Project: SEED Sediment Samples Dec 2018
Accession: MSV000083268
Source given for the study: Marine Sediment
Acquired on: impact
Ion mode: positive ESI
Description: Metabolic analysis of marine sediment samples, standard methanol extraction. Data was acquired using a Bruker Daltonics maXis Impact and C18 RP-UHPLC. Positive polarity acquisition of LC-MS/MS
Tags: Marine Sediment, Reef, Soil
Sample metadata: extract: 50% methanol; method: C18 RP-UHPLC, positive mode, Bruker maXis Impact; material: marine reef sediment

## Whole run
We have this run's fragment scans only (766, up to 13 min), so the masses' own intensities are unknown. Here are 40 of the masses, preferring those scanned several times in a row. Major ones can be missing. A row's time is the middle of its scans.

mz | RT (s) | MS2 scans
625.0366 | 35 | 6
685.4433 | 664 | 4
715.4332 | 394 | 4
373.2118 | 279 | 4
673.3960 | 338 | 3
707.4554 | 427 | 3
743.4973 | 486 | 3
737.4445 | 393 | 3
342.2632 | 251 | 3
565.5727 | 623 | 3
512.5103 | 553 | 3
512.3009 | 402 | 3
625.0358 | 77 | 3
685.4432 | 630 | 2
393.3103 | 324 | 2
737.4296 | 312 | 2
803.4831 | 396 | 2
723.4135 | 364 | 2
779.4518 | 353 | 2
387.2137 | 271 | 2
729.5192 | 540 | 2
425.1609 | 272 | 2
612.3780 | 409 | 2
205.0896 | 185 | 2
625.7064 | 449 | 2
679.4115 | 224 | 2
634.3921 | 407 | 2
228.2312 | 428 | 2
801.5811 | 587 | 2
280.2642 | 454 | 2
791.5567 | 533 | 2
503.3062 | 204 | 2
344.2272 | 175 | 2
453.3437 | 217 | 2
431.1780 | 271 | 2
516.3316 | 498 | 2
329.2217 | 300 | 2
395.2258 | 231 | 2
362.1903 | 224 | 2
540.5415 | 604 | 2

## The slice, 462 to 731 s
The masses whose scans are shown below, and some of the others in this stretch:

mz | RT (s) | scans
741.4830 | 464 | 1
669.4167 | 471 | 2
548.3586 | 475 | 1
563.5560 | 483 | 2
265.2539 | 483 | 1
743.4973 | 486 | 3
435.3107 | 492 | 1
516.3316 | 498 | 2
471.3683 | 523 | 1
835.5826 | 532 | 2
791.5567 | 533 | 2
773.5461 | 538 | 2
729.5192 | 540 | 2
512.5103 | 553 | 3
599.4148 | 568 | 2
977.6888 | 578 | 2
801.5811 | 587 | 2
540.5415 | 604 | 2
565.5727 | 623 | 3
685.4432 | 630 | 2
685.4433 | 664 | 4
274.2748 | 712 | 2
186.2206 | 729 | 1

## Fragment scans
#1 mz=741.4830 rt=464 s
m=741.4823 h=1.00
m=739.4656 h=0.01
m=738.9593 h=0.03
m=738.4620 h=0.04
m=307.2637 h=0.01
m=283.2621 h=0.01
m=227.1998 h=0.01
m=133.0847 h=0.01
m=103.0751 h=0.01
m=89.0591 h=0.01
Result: Fragments with one fitting formula: 103.0751 C5H11O2+, 89.0591 C4H9O2+. Often a marker: 89.0591 (polyethylene glycol unit); isomers are possible.

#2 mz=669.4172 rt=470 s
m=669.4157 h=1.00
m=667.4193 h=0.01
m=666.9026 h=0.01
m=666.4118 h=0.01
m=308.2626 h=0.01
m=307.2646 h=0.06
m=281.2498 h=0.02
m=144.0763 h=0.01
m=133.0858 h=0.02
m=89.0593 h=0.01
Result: Fragments with one fitting formula: 144.0763 C5H10N3O2+, 89.0593 C4H9O2+. Often a marker: 89.0593 (polyethylene glycol unit); isomers are possible.

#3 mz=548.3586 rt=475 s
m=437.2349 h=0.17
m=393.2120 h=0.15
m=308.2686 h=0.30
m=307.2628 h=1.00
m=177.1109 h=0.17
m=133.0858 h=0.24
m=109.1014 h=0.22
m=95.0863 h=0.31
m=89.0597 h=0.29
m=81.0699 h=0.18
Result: Best ion formula, uncertain: C31H50NO7+.

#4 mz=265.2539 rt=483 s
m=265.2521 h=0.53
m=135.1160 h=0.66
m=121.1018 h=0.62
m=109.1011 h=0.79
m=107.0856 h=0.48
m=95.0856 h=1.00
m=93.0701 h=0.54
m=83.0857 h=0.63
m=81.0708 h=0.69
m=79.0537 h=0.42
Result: Composition C18H33O+; not identified further. Estimated probability 1.00. Class: Fatty Acyls.
Annotated peaks: m/z 265.2521 C18H33O+ (precursor); m/z 135.1160 C10H15+; m/z 109.1011 C8H13+; m/z 107.0856 C8H11+; m/z 95.0856 C7H11+; m/z 93.0701 C7H9+; m/z 83.0857 C6H11+; m/z 79.0537 C6H7+

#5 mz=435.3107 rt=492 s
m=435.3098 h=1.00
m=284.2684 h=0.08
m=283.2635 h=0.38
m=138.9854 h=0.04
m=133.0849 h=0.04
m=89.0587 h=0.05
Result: Fragments with one fitting formula: 133.0849 C6H13O3+, 89.0587 C4H9O2+.

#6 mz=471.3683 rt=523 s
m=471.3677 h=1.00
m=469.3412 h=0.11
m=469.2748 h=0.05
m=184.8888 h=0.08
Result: Best ion formula, uncertain: C27H51O6+.

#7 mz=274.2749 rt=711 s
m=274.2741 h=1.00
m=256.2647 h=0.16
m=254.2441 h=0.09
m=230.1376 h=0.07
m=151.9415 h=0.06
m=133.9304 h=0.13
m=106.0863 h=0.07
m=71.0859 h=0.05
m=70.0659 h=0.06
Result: Composition C16H36NO2+; not identified further. This scan alone may not settle the call.

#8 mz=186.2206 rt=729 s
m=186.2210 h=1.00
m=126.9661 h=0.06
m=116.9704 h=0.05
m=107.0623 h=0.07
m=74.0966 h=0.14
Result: Composition C12H28N+; not identified further.

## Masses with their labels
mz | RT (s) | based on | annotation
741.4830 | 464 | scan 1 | unknown
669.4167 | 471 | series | probably an ethoxylated polymer, one of a series 44.026 Da apart in neutral mass
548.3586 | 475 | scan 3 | tentatively C31H50NO7+
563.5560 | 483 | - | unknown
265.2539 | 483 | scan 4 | C18H33O+
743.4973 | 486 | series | probably an ethoxylated polymer, one of a series 44.026 Da apart in neutral mass
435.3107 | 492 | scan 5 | unknown
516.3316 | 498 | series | probably an ethoxylated polymer, one of a series 44.026 Da apart in neutral mass
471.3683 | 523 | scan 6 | tentatively C27H51O6+
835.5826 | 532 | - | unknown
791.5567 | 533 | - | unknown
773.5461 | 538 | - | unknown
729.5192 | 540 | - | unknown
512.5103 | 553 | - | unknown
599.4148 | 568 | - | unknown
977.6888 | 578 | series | probably an ethoxylated polymer, one of a series 44.026 Da apart in neutral mass
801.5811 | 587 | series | probably an ethoxylated polymer, one of a series 44.026 Da apart in neutral mass
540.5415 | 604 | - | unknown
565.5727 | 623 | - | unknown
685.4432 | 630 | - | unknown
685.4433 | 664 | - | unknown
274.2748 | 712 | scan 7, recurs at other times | probably C16H36NO2+ (perhaps background, or a peak's tail)
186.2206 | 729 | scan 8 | probably C12H28N+